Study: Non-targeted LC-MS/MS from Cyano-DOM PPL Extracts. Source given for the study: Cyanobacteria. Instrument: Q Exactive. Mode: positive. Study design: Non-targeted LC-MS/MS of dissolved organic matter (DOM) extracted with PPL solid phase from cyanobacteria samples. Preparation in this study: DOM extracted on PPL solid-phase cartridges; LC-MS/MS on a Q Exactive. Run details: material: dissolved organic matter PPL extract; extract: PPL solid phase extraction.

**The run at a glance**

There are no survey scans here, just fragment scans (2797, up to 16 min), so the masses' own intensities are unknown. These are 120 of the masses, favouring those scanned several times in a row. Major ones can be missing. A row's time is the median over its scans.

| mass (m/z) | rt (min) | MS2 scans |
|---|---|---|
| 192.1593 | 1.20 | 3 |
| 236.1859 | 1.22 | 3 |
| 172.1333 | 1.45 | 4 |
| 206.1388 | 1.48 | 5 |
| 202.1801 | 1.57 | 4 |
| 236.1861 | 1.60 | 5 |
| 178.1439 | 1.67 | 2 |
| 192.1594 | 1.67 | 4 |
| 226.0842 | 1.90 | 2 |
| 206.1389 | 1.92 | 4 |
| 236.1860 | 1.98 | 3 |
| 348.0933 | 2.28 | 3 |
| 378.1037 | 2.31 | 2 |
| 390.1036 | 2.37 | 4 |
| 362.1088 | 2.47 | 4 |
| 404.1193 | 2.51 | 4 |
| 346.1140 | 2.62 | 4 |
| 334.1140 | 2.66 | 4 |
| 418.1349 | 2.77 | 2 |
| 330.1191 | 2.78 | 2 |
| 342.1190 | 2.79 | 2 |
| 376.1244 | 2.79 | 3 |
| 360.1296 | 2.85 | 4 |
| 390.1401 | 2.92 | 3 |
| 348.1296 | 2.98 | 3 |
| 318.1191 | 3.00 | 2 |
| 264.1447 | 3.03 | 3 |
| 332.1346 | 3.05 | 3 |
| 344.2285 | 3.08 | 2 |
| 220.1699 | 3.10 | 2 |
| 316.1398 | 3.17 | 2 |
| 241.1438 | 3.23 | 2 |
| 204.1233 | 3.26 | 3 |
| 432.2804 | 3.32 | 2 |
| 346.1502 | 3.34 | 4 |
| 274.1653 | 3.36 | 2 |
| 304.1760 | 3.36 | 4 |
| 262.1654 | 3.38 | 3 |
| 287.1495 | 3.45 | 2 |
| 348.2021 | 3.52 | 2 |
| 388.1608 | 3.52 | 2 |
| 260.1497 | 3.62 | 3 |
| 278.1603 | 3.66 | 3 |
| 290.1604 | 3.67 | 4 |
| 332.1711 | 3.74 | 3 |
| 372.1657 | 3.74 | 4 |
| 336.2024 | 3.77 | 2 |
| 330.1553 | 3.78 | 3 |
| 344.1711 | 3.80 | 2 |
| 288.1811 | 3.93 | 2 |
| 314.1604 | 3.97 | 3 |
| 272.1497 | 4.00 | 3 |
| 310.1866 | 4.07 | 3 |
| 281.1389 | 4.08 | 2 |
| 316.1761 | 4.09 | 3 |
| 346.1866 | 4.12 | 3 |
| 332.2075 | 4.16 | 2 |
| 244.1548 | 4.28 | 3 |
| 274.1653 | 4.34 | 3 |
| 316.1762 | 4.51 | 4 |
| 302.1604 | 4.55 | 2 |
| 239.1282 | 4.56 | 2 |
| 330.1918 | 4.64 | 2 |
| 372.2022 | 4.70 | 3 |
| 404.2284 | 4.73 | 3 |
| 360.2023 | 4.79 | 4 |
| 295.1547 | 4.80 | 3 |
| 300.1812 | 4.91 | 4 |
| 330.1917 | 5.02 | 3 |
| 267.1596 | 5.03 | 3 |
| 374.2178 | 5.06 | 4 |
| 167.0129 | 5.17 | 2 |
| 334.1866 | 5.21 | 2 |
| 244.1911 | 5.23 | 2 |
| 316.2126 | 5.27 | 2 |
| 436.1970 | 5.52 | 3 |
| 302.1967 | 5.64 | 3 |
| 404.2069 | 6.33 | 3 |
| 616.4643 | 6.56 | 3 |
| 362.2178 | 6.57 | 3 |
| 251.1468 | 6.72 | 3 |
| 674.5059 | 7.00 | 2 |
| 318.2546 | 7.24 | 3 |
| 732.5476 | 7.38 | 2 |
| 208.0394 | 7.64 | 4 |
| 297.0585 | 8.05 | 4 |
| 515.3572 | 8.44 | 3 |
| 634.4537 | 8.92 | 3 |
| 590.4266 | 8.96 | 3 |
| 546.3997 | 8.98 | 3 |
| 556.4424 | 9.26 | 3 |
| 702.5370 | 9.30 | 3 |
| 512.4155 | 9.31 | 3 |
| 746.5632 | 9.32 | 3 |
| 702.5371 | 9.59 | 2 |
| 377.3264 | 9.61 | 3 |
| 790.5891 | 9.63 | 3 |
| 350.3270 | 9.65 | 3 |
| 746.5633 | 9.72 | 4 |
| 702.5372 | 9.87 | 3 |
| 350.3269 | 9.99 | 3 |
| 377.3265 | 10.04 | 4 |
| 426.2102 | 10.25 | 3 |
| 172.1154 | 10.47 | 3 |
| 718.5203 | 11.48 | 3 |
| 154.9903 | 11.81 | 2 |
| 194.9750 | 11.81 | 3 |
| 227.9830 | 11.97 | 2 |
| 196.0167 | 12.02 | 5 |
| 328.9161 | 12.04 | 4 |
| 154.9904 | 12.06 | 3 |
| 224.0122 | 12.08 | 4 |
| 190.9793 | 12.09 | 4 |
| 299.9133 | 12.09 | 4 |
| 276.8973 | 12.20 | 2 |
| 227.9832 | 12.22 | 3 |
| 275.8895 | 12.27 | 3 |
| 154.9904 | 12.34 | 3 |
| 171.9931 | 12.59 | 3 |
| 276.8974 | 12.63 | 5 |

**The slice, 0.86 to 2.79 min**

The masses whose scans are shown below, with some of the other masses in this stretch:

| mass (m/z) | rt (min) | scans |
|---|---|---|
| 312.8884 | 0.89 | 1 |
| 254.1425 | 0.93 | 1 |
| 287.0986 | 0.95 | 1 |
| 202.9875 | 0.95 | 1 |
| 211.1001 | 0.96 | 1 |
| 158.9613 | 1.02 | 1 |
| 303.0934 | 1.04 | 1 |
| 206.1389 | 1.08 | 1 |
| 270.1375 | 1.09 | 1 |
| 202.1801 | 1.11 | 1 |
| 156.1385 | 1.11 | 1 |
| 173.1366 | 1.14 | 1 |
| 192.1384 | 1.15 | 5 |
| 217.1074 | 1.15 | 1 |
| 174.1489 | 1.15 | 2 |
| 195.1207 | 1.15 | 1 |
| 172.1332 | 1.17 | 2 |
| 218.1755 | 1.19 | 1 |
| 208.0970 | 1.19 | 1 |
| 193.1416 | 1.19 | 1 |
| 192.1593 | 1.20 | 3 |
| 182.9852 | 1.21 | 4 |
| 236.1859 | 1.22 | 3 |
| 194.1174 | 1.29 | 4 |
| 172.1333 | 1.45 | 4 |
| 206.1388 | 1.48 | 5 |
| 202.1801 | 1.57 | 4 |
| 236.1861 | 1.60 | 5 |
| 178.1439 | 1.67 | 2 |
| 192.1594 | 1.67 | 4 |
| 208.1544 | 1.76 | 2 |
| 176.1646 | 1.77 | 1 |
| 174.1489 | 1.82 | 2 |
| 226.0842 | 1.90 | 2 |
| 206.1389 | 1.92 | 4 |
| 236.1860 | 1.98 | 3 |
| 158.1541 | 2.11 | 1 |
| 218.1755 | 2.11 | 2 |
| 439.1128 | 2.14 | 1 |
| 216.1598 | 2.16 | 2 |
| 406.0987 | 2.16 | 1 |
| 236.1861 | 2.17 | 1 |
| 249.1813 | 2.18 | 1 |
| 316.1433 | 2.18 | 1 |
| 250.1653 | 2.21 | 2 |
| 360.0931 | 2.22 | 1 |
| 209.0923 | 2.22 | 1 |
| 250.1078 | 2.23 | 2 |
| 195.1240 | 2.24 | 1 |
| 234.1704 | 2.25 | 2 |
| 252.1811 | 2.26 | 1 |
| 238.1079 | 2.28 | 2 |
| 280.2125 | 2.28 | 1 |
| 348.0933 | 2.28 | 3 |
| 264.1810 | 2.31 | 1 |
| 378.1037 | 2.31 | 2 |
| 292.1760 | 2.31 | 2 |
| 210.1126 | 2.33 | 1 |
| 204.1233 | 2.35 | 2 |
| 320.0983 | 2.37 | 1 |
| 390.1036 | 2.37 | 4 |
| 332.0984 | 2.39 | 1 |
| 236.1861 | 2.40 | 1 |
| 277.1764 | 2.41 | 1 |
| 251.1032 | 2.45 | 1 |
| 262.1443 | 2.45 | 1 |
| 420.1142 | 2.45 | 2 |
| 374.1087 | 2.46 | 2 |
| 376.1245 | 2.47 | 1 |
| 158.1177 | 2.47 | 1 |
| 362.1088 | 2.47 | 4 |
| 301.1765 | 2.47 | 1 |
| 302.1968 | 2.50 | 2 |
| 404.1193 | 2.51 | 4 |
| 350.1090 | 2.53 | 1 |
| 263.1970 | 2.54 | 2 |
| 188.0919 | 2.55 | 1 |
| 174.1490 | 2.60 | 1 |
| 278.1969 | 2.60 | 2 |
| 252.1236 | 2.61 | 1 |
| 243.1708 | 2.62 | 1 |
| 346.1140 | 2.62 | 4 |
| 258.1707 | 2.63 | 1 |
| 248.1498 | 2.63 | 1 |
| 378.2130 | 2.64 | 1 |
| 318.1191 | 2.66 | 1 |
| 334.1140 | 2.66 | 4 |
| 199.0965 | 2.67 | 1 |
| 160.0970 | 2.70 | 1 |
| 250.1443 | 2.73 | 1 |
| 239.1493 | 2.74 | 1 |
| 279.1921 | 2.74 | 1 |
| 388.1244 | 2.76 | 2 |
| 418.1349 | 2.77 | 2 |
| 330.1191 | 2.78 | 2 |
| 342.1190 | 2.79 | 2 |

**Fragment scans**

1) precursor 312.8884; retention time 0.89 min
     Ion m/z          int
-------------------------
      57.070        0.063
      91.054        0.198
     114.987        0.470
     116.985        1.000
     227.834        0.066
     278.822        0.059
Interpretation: Reads as inorganic or metal-containing ion.

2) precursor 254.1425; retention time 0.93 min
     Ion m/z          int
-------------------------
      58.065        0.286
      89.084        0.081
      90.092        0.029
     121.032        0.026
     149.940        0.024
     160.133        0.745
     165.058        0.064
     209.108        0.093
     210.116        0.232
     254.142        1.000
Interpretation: Ranked ion formulas (unconfirmed): C10H24NO4S+ 0.70. Under C10H24NO4S+: peaks explained: 210.116 C8H20NO3S+, 165.058 C6H13O3S+, 160.133 C8H18NO2+, 58.065 C3H8N+. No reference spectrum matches.

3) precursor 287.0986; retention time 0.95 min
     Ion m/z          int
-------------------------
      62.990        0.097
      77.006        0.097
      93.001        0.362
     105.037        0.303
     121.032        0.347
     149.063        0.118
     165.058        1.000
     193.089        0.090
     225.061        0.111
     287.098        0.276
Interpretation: Ranked ion formulas (unconfirmed): C10H23O5S2+ 0.69. If right, neutral C10H22O5S2, [M+H]+. Under C10H23O5S2+: peaks explained: 225.061 C8H17O3S2+, 193.089 C8H17O3S+, 165.058 C6H13O3S+, 149.063 C6H13O2S+, 121.032 C4H9O2S+, 105.037 C4H9OS+, 93.001 C2H5O2S+, 77.006 C2H5OS+, 62.990 CH3OS+. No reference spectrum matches.

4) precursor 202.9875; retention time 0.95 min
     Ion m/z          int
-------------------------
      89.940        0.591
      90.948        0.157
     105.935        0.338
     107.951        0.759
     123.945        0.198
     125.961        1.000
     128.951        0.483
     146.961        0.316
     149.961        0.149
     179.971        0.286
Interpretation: Reads as inorganic or metal-containing ion.

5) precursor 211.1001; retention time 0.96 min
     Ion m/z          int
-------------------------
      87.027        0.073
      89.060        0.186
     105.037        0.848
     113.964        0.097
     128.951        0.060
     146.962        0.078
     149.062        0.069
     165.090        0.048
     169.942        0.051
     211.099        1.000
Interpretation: Ion C8H19O4S+, likely [M+H]+ of C8H18O4S; structure open.
Peak formulas, by exact mass:
  m/z 211.099 C8H19O4S+ precursor
  m/z 149.062 C6H13O2S+
  m/z 105.037 C4H9OS+
  m/z 89.060 C4H9O2+
  m/z 87.027 C4H7S+
Chance of each structure for C8H18O4S [M+H]+:
  2-[2-[2-(2-hydroxyethylsulfanyl)ethoxy]ethoxy]ethanol, OCCOCCOCCSCCO: 0.39
  [O-]CC[S+](CCO)CCOCCO (in silico): 0.06
  other: 0.55

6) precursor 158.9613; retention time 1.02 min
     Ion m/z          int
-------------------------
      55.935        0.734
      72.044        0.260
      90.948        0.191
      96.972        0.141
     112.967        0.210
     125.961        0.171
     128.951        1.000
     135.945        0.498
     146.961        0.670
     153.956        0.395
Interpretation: Reads as salt cluster ion.

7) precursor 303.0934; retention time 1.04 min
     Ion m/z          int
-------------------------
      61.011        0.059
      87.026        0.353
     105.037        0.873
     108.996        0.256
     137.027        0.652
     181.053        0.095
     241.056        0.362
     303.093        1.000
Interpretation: Ranked ion formulas (unconfirmed): C12H20N2O3PS+ 0.42. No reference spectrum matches.

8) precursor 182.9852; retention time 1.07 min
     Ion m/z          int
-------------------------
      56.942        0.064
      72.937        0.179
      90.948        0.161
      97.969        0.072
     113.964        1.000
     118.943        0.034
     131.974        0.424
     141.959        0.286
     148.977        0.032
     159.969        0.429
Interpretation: Reads as inorganic or metal-containing ion.

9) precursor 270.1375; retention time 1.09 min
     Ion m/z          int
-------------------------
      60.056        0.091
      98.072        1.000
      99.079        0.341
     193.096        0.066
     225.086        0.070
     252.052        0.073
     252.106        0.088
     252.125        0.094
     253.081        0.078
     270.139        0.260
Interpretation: Ranked ion formulas (unconfirmed): C13H21ClN3O+ 0.48. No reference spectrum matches.

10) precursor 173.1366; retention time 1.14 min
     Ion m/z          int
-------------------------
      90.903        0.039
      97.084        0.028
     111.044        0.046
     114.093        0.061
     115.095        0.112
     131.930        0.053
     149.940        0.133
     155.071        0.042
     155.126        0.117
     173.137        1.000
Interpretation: The ion is C9H18NO2+. What was isolated is the M+1 isotope of that ion.

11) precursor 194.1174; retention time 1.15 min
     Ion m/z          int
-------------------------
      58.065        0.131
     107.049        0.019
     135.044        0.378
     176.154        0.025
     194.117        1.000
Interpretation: [M]+ of C11H16NO2; a weak lead is (4-carboxyphenyl)methyl-trimethylazanium, C[N+](C)(C)Cc1ccc(C(=O)O)cc1 or something close to it.
Peak formulas, by exact mass:
  m/z 194.117 C11H16NO2+ precursor
  m/z 135.044 C8H7O2+
  m/z 107.049 C7H7O+
  m/z 58.065 C3H8N+
Chance of each structure for C11H16NO2 [M]+:
  (4-carboxyphenyl)methyl-trimethylazanium, C[N+](C)(C)Cc1ccc(C(=O)O)cc1: 0.35
  (3-carboxyphenyl)methyl-trimethylazanium, C[N+](C)(C)Cc1cccc(C(=O)O)c1: 0.06
  other: 0.59

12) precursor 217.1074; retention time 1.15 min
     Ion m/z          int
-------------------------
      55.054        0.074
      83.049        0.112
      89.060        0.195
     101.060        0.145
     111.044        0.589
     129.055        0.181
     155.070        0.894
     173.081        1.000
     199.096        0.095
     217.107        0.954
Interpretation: [M+H]+ of C10H16O5; a weak lead is Lactone G (AA-DEG), O=C1CCCCC(=O)OCCOCCO1 or something close to it.
Peak formulas, by exact mass:
  m/z 217.107 C10H17O5+ precursor
  m/z 199.096 C10H15O4+
  m/z 173.081 C8H13O4+
  m/z 155.070 C8H11O3+
  m/z 129.055 C6H9O3+
  m/z 111.044 C6H7O2+
  m/z 101.060 C5H9O2+
  m/z 89.060 C4H9O2+
  m/z 83.049 C5H7O+
  m/z 55.054 C4H7+
Chance of each structure for C10H16O5 [M+H]+:
  Lactone G (AA-DEG), O=C1CCCCC(=O)OCCOCCO1: 0.31
  other: 0.69

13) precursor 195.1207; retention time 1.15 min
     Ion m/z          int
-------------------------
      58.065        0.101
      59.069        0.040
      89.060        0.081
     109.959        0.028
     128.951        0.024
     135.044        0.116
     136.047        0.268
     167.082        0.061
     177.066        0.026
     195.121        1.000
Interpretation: The ion is C11H16NO2+. What was isolated is the M+1 isotope of that ion.

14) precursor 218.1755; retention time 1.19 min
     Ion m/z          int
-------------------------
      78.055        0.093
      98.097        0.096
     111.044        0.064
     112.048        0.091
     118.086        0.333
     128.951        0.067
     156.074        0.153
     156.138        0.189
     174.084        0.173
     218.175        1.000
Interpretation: Ion C11H24NO3+, likely [M+H]+ of C11H23NO3; structure open.
Peak formulas, by exact mass:
  m/z 218.175 C11H24NO3+ precursor
  m/z 156.138 C9H18NO+
  m/z 118.086 C5H12NO2+
  m/z 111.044 C6H7O2+
  m/z 98.097 C6H12N+
  m/z 78.055 C2H8NO2+

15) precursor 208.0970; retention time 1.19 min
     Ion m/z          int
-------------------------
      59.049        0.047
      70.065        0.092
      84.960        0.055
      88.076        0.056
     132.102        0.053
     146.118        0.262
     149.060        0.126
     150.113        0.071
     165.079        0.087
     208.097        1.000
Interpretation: Ion C11H14NO3+, likely [M+H]+ of C11H13NO3; structure open.

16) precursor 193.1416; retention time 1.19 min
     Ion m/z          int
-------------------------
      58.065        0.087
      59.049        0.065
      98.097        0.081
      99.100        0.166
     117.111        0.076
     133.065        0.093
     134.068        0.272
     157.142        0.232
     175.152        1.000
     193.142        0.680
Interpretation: The ion is C12H18NO+. What was isolated is the M+1 isotope of that ion.

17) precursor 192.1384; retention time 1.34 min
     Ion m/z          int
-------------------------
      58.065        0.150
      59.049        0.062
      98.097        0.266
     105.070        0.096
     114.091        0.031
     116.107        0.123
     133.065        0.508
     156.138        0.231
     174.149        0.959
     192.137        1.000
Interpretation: The ion is C12H18NO+. This scan alone may not settle the call.

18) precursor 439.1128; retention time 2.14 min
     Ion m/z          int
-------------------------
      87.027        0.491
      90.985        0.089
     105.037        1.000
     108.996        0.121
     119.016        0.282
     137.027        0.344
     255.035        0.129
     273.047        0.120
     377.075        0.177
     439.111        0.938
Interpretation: Ranked ion formulas (unconfirmed): C13H27O14S+ 0.53; C14H23N4O10S+ 0.14. If right, neutral C13H26O14S, [M+H]+. Under C13H27O14S+: assigned ions: 377.075 C11H21O12S+, 273.047 C7H13O11+, 255.035 C7H11O10+, 137.027 C4H9O3S+, 119.016 C4H7O2S+, 108.996 C2H5O3S+, 105.037 C4H9OS+, 90.985 C2H3O2S+, 87.027 C4H7S+. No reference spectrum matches.

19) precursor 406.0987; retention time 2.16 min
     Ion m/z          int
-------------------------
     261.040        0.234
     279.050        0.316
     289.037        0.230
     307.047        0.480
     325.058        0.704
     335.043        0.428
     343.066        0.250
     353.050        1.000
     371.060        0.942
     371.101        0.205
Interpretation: Ion C15H20NO12+, likely [M+NH4]+ of C15H16O12; structure open.
Peak formulas, by exact mass:
  m/z 371.060 C15H15O11+
  m/z 353.050 C15H13O10+
  m/z 343.066 C14H15O10+
  m/z 279.050 C13H11O7+
  m/z 261.040 C13H9O6+

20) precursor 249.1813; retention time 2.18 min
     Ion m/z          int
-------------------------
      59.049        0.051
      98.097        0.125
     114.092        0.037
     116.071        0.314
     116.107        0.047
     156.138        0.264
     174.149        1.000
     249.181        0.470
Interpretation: Ion C11H25N2O4+, likely [M+H]+ of C11H24N2O4; structure open.
Peak formulas, by exact mass:
  m/z 249.181 C11H25N2O4+ precursor
  m/z 174.149 C9H20NO2+
  m/z 156.138 C9H18NO+
  m/z 116.107 C6H14NO+
  m/z 116.071 C5H10NO2+
  m/z 98.097 C6H12N+
  m/z 59.049 C3H7O+

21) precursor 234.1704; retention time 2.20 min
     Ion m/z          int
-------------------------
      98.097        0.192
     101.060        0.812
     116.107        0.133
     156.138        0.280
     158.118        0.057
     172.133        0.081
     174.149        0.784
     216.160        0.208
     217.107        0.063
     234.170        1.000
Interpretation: The ion is C11H24NO4+. Likely class: Carboxylic acids and derivatives.
Peak formulas, by exact mass:
  m/z 234.170 C11H24NO4+ precursor
  m/z 216.160 C11H22NO3+
  m/z 174.149 C9H20NO2+
  m/z 172.133 C9H18NO2+
  m/z 158.118 C8H16NO2+
  m/z 156.138 C9H18NO+
  m/z 116.107 C6H14NO+
  m/z 101.060 C5H9O2+
  m/z 98.097 C6H12N+

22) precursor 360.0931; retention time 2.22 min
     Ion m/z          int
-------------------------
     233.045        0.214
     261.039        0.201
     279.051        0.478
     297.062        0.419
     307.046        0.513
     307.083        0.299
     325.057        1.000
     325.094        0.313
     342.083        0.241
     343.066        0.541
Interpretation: The ion is C14H18NO10+.
Peak formulas, by exact mass:
  m/z 343.066 C14H15O10+
  m/z 342.083 C14H16NO9+
  m/z 325.057 C14H13O9+
  m/z 307.046 C14H11O8+
  m/z 297.062 C13H13O8+
  m/z 279.051 C13H11O7+
  m/z 261.039 C13H9O6+
  m/z 233.045 C12H9O5+

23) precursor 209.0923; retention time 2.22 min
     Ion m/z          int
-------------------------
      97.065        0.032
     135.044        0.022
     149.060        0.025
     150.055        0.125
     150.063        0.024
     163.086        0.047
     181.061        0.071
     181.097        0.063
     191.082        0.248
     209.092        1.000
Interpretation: Ion C10H13N2O3+, likely [M+H]+ of C10H12N2O3; structure open.
Peak formulas, by exact mass:
  m/z 209.092 C10H13N2O3+ precursor
  m/z 191.082 C10H11N2O2+
  m/z 181.097 C9H13N2O2+
  m/z 181.061 C8H9N2O3+
  m/z 163.086 C9H11N2O+
  m/z 150.055 C8H8NO2+
  m/z 149.060 C9H9O2+
  m/z 135.044 C8H7O2+
  m/z 97.065 C6H9O+

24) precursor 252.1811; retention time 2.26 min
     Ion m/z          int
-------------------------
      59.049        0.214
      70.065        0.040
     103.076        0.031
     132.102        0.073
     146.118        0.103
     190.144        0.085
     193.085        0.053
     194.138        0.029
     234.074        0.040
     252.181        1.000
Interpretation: Ion C11H26NO5+, likely [M+H]+ of C11H25NO5; structure open.
Peak formulas, by exact mass:
  m/z 252.181 C11H26NO5+ precursor
  m/z 194.138 C8H20NO4+
  m/z 190.144 C9H20NO3+
  m/z 146.118 C7H16NO2+
  m/z 132.102 C6H14NO2+
  m/z 103.076 C5H11O2+
  m/z 70.065 C4H8N+
  m/z 59.049 C3H7O+

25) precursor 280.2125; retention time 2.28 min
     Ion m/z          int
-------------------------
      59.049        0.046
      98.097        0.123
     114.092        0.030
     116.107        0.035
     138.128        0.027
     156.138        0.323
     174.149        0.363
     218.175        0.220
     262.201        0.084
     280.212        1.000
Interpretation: Ion C13H30NO5+, likely [M+H]+ of C13H29NO5; structure open.
Peak formulas, by exact mass:
  m/z 280.212 C13H30NO5+ precursor
  m/z 262.201 C13H28NO4+
  m/z 218.175 C11H24NO3+
  m/z 174.149 C9H20NO2+
  m/z 138.128 C9H16N+
  m/z 116.107 C6H14NO+
  m/z 114.092 C6H12NO+
  m/z 98.097 C6H12N+
  m/z 59.049 C3H7O+

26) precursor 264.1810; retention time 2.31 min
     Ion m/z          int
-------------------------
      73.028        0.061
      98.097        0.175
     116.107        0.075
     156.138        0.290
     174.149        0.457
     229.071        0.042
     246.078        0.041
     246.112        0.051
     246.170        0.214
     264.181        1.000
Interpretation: Ion C12H26NO5+, likely [M+H]+ of C12H25NO5; structure open.
Peak formulas, by exact mass:
  m/z 264.181 C12H26NO5+ precursor
  m/z 246.170 C12H24NO4+
  m/z 174.149 C9H20NO2+
  m/z 156.138 C9H18NO+
  m/z 116.107 C6H14NO+
  m/z 98.097 C6H12N+
  m/z 73.028 C3H5O2+

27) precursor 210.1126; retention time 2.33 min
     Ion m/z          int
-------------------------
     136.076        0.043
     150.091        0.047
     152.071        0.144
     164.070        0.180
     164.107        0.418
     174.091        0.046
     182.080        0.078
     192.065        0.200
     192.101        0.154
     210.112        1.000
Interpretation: Ion C11H16NO3+, likely [M+H]+ of C11H15NO3; structure open.
Peak formulas, by exact mass:
  m/z 210.112 C11H16NO3+ precursor
  m/z 192.101 C11H14NO2+
  m/z 182.080 C9H12NO3+
  m/z 174.091 C11H12NO+
  m/z 164.107 C10H14NO+
  m/z 164.070 C9H10NO2+
  m/z 152.071 C8H10NO2+
  m/z 150.091 C9H12NO+
  m/z 136.076 C8H10NO+

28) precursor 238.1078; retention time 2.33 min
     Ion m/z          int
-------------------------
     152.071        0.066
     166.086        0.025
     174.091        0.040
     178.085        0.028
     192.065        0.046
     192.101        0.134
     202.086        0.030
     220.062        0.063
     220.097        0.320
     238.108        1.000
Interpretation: Ion C12H16NO4+, likely [M+H]+ of C12H15NO4; structure open.
Peak formulas, by exact mass:
  m/z 238.108 C12H16NO4+ precursor
  m/z 220.097 C12H14NO3+
  m/z 202.086 C12H12NO2+
  m/z 192.101 C11H14NO2+
  m/z 192.065 C10H10NO3+
  m/z 178.085 C10H12NO2+
  m/z 174.091 C11H12NO+
  m/z 166.086 C9H12NO2+
  m/z 152.071 C8H10NO2+

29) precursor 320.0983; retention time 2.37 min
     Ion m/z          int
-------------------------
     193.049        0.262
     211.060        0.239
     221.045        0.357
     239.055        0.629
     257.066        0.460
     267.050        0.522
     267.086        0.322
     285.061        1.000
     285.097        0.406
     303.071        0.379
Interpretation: The ion is C12H18NO9+.
Peak formulas, by exact mass:
  m/z 303.071 C12H15O9+
  m/z 285.061 C12H13O8+
  m/z 267.050 C12H11O7+
  m/z 257.066 C11H13O7+
  m/z 239.055 C11H11O6+
  m/z 221.045 C11H9O5+
  m/z 211.060 C10H11O5+
  m/z 193.049 C10H9O4+

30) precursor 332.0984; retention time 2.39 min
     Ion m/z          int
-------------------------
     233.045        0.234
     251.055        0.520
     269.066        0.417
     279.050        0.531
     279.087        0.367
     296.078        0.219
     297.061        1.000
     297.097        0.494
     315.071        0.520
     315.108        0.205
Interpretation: The ion is C13H18NO9+.
Peak formulas, by exact mass:
  m/z 315.071 C13H15O9+
  m/z 297.061 C13H13O8+
  m/z 296.078 C13H14NO7+
  m/z 279.050 C13H11O7+
  m/z 269.066 C12H13O7+
  m/z 251.055 C12H11O6+
  m/z 233.045 C12H9O5+

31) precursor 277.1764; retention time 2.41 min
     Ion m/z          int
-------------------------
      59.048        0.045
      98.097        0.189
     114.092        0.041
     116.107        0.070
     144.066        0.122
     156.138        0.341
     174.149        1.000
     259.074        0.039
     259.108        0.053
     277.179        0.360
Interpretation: Ion C12H25N2O5+, likely [M+H]+ of C12H24N2O5; structure open. Likely class: Carboxylic acids and derivatives.
Peak formulas, by exact mass:
  m/z 277.179 C12H25N2O5+ precursor
  m/z 174.149 C9H20NO2+
  m/z 156.138 C9H18NO+
  m/z 144.066 C6H10NO3+
  m/z 116.107 C6H14NO+
  m/z 114.092 C6H12NO+
  m/z 98.097 C6H12N+
  m/z 59.048 C3H7O+

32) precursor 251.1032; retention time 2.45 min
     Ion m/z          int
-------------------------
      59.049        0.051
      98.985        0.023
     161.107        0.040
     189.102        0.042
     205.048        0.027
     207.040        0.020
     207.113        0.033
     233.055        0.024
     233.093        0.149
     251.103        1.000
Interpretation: Ion C12H15N2O4+, likely [M+H]+ of C12H14N2O4; structure open.
Peak formulas, by exact mass:
  m/z 251.103 C12H15N2O4+ precursor
  m/z 233.093 C12H13N2O3+
  m/z 207.113 C11H15N2O2+
  m/z 207.040 C9H7N2O4+
  m/z 189.102 C11H13N2O+
  m/z 161.107 C10H13N2+
  m/z 59.049 C3H7O+

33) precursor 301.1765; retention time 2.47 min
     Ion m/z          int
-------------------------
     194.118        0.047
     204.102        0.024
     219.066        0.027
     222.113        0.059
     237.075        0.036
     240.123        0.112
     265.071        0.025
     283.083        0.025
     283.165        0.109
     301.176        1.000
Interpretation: C14H25N2O5+ fits the precursor's mass; [M+H]+ of C14H24N2O5. Structure not assigned.
Peak formulas, by exact mass:
  m/z 301.176 C14H25N2O5+ precursor
  m/z 283.165 C14H23N2O4+
  m/z 240.123 C12H18NO4+
  m/z 222.113 C12H16NO3+
  m/z 204.102 C12H14NO2+
  m/z 194.118 C11H16NO2+

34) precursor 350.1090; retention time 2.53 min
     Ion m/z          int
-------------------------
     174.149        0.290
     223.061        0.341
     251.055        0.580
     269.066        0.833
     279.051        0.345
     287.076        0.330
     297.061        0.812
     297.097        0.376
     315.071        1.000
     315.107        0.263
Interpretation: The ion is C13H20NO10+.
Peak formulas, by exact mass:
  m/z 315.071 C13H15O9+
  m/z 297.061 C13H13O8+
  m/z 287.076 C12H15O8+
  m/z 279.051 C13H11O7+
  m/z 269.066 C12H13O7+
  m/z 251.055 C12H11O6+
  m/z 223.061 C11H11O5+

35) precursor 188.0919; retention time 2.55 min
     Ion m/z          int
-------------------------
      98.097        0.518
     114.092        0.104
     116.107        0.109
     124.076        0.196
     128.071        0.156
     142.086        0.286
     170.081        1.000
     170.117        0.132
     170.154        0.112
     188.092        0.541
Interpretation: Ion C8H14NO4+, likely [M+H]+ of C8H13NO4; structure open.
Peak formulas, by exact mass:
  m/z 188.092 C8H14NO4+ precursor
  m/z 170.081 C8H12NO3+
  m/z 142.086 C7H12NO2+
  m/z 128.071 C6H10NO2+
  m/z 124.076 C7H10NO+
  m/z 116.107 C6H14NO+
  m/z 114.092 C6H12NO+
  m/z 98.097 C6H12N+

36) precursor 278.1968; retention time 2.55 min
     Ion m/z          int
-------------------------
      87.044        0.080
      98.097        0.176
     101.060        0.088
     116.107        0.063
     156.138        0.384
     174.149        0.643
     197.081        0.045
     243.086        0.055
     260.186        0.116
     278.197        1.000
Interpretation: Ion C13H28NO5+, likely [M+H]+ of C13H27NO5; structure open.
Peak formulas, by exact mass:
  m/z 278.197 C13H28NO5+ precursor
  m/z 260.186 C13H26NO4+
  m/z 174.149 C9H20NO2+
  m/z 156.138 C9H18NO+
  m/z 116.107 C6H14NO+
  m/z 101.060 C5H9O2+
  m/z 98.097 C6H12N+
  m/z 87.044 C4H7O2+

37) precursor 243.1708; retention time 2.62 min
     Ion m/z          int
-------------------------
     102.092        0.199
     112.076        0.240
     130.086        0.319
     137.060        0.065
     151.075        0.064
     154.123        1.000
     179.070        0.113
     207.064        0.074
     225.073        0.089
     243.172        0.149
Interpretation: Best ion formula, uncertain: C12H23N2O3+.
Peak formulas, by exact mass:
  m/z 243.172 C12H23N2O3+ precursor
  m/z 154.123 C9H16NO+
  m/z 151.075 C9H11O2+
  m/z 130.086 C6H12NO2+
  m/z 112.076 C6H10NO+
  m/z 102.092 C5H12NO+

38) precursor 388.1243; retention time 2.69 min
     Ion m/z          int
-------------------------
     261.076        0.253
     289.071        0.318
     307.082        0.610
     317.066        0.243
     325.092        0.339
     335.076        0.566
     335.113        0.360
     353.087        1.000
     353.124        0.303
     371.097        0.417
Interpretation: Ion C16H22NO10+, likely [M+NH4]+ of C16H18O10; structure open.
Peak formulas, by exact mass:
  m/z 371.097 C16H19O10+
  m/z 353.087 C16H17O9+
  m/z 335.076 C16H15O8+
  m/z 325.092 C15H17O8+
  m/z 317.066 C16H13O7+
  m/z 307.082 C15H15O7+
  m/z 289.071 C15H13O6+
  m/z 261.076 C14H13O5+

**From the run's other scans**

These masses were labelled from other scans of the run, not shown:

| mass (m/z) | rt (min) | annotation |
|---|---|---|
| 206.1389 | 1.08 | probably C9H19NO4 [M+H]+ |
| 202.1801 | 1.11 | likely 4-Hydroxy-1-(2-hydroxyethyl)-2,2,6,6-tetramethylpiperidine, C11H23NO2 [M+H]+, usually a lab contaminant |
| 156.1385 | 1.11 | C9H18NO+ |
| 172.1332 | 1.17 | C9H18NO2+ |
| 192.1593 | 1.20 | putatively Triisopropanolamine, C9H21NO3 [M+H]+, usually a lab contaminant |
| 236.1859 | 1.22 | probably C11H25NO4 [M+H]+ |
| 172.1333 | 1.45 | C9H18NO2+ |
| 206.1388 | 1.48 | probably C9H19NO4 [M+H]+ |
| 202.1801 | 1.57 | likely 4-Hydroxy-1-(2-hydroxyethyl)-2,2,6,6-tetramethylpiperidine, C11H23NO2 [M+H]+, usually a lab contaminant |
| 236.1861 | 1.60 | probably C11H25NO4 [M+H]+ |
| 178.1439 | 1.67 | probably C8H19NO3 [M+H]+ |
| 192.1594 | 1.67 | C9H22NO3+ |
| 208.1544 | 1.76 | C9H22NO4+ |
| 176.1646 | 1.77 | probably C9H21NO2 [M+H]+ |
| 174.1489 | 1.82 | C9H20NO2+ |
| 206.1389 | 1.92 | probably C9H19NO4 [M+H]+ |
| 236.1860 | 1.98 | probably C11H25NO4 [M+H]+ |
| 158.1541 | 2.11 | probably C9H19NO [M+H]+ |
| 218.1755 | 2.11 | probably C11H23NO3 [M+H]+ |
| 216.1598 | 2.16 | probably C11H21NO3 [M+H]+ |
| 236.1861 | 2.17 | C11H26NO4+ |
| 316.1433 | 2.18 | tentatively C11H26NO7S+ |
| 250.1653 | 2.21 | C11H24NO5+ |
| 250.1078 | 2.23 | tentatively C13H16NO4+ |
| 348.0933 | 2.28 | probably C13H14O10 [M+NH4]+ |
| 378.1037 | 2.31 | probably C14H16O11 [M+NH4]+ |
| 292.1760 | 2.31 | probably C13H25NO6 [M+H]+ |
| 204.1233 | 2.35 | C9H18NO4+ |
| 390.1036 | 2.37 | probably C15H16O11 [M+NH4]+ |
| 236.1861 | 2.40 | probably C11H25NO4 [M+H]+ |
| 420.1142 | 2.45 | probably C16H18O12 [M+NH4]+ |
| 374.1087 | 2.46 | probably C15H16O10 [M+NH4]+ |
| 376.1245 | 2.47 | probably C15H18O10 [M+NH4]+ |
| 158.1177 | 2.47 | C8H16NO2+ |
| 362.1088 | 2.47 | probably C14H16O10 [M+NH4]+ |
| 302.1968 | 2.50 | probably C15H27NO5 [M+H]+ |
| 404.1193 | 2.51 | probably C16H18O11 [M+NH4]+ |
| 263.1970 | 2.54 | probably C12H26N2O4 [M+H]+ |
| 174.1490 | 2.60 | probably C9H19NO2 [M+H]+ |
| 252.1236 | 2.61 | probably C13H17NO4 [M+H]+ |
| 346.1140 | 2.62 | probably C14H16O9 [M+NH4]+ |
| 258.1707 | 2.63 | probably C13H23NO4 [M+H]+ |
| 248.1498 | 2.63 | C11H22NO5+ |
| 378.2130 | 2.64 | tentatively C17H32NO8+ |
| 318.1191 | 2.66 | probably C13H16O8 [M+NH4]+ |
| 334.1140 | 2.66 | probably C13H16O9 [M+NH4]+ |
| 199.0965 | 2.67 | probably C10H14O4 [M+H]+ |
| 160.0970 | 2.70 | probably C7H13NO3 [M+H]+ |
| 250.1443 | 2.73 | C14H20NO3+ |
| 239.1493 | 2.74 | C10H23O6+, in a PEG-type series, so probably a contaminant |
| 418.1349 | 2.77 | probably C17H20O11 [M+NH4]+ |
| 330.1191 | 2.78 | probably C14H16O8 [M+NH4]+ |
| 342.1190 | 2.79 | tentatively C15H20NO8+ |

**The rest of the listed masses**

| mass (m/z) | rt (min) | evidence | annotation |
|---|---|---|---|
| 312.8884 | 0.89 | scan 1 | probably an inorganic or metal-containing ion |
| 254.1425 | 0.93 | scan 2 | unassigned |
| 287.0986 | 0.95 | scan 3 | unassigned |
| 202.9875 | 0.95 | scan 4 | probably an inorganic or metal-containing ion |
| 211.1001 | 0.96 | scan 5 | probably C8H18O4S [M+H]+ |
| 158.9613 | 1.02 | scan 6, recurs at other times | probably a salt cluster ion (perhaps background, or a peak's tail) |
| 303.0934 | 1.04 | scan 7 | unassigned |
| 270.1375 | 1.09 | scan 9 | unassigned |
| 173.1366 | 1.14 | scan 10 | perhaps an isotope peak of C9H18NO2+ |
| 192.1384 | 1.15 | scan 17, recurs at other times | probably C12H18NO+ (perhaps background, or a peak's tail) |
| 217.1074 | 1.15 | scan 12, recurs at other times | tentatively Lactone G (AA-DEG) or an isomer, C10H16O5 [M+H]+, usually a lab contaminant (perhaps background, or a peak's tail) |
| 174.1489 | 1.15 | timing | probably [M+H-H2O]+ of the molecule that gives 192.1593 (putatively Triisopropanolamine), usually a lab contaminant |
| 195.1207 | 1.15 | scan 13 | perhaps an isotope peak of C11H16NO2+ |
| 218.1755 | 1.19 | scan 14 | probably C11H23NO3 [M+H]+ |
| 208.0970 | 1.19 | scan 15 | probably C11H13NO3 [M+H]+ |
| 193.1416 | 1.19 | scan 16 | perhaps an isotope peak of C12H18NO+ |
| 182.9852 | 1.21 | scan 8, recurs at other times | probably an inorganic or metal-containing ion (perhaps background, or a peak's tail) |
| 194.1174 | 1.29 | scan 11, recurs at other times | tentatively (4-carboxyphenyl)methyl-trimethylazanium or an isomer, C11H16NO2 [M]+, usually a lab contaminant (perhaps background, or a peak's tail) |
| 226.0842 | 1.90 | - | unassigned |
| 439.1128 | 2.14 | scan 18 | unassigned |
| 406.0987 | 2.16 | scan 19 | probably C15H16O12 [M+NH4]+ |
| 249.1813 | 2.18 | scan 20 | probably C11H24N2O4 [M+H]+ |
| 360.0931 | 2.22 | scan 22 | C14H18NO10+ |
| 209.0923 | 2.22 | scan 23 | probably C10H12N2O3 [M+H]+ |
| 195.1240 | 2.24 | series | probably a PEG-type polymer or detergent, in a series 44.026 Da apart in neutral mass |
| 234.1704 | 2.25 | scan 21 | C11H24NO4+ |
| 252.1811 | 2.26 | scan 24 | probably C11H25NO5 [M+H]+ |
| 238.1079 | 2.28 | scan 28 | probably C12H15NO4 [M+H]+ |
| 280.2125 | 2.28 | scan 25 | probably C13H29NO5 [M+H]+ |
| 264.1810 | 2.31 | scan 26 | probably C12H25NO5 [M+H]+ |
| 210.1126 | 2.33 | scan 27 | probably C11H15NO3 [M+H]+ |
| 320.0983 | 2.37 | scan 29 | C12H18NO9+ |
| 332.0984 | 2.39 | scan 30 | C13H18NO9+ |
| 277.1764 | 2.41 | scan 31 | probably C12H24N2O5 [M+H]+ |
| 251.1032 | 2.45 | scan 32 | probably C12H14N2O4 [M+H]+ |
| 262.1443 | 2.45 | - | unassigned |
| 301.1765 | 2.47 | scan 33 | probably C14H24N2O5 [M+H]+ |
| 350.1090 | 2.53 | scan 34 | C13H20NO10+ |
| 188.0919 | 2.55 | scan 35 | probably C8H13NO4 [M+H]+ |
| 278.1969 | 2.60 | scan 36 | probably C13H27NO5 [M+H]+ |
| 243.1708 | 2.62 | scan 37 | tentatively C12H23N2O3+ |
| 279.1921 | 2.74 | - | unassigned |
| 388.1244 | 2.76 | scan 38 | probably C16H18O10 [M+NH4]+ |

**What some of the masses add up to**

- At 1.20 min, 2 masses probably come from one molecule, putatively Triisopropanolamine (C9H21NO3), usually a lab contaminant: 192.1593 [M+H]+ and 174.1489 [M+H-H2O]+.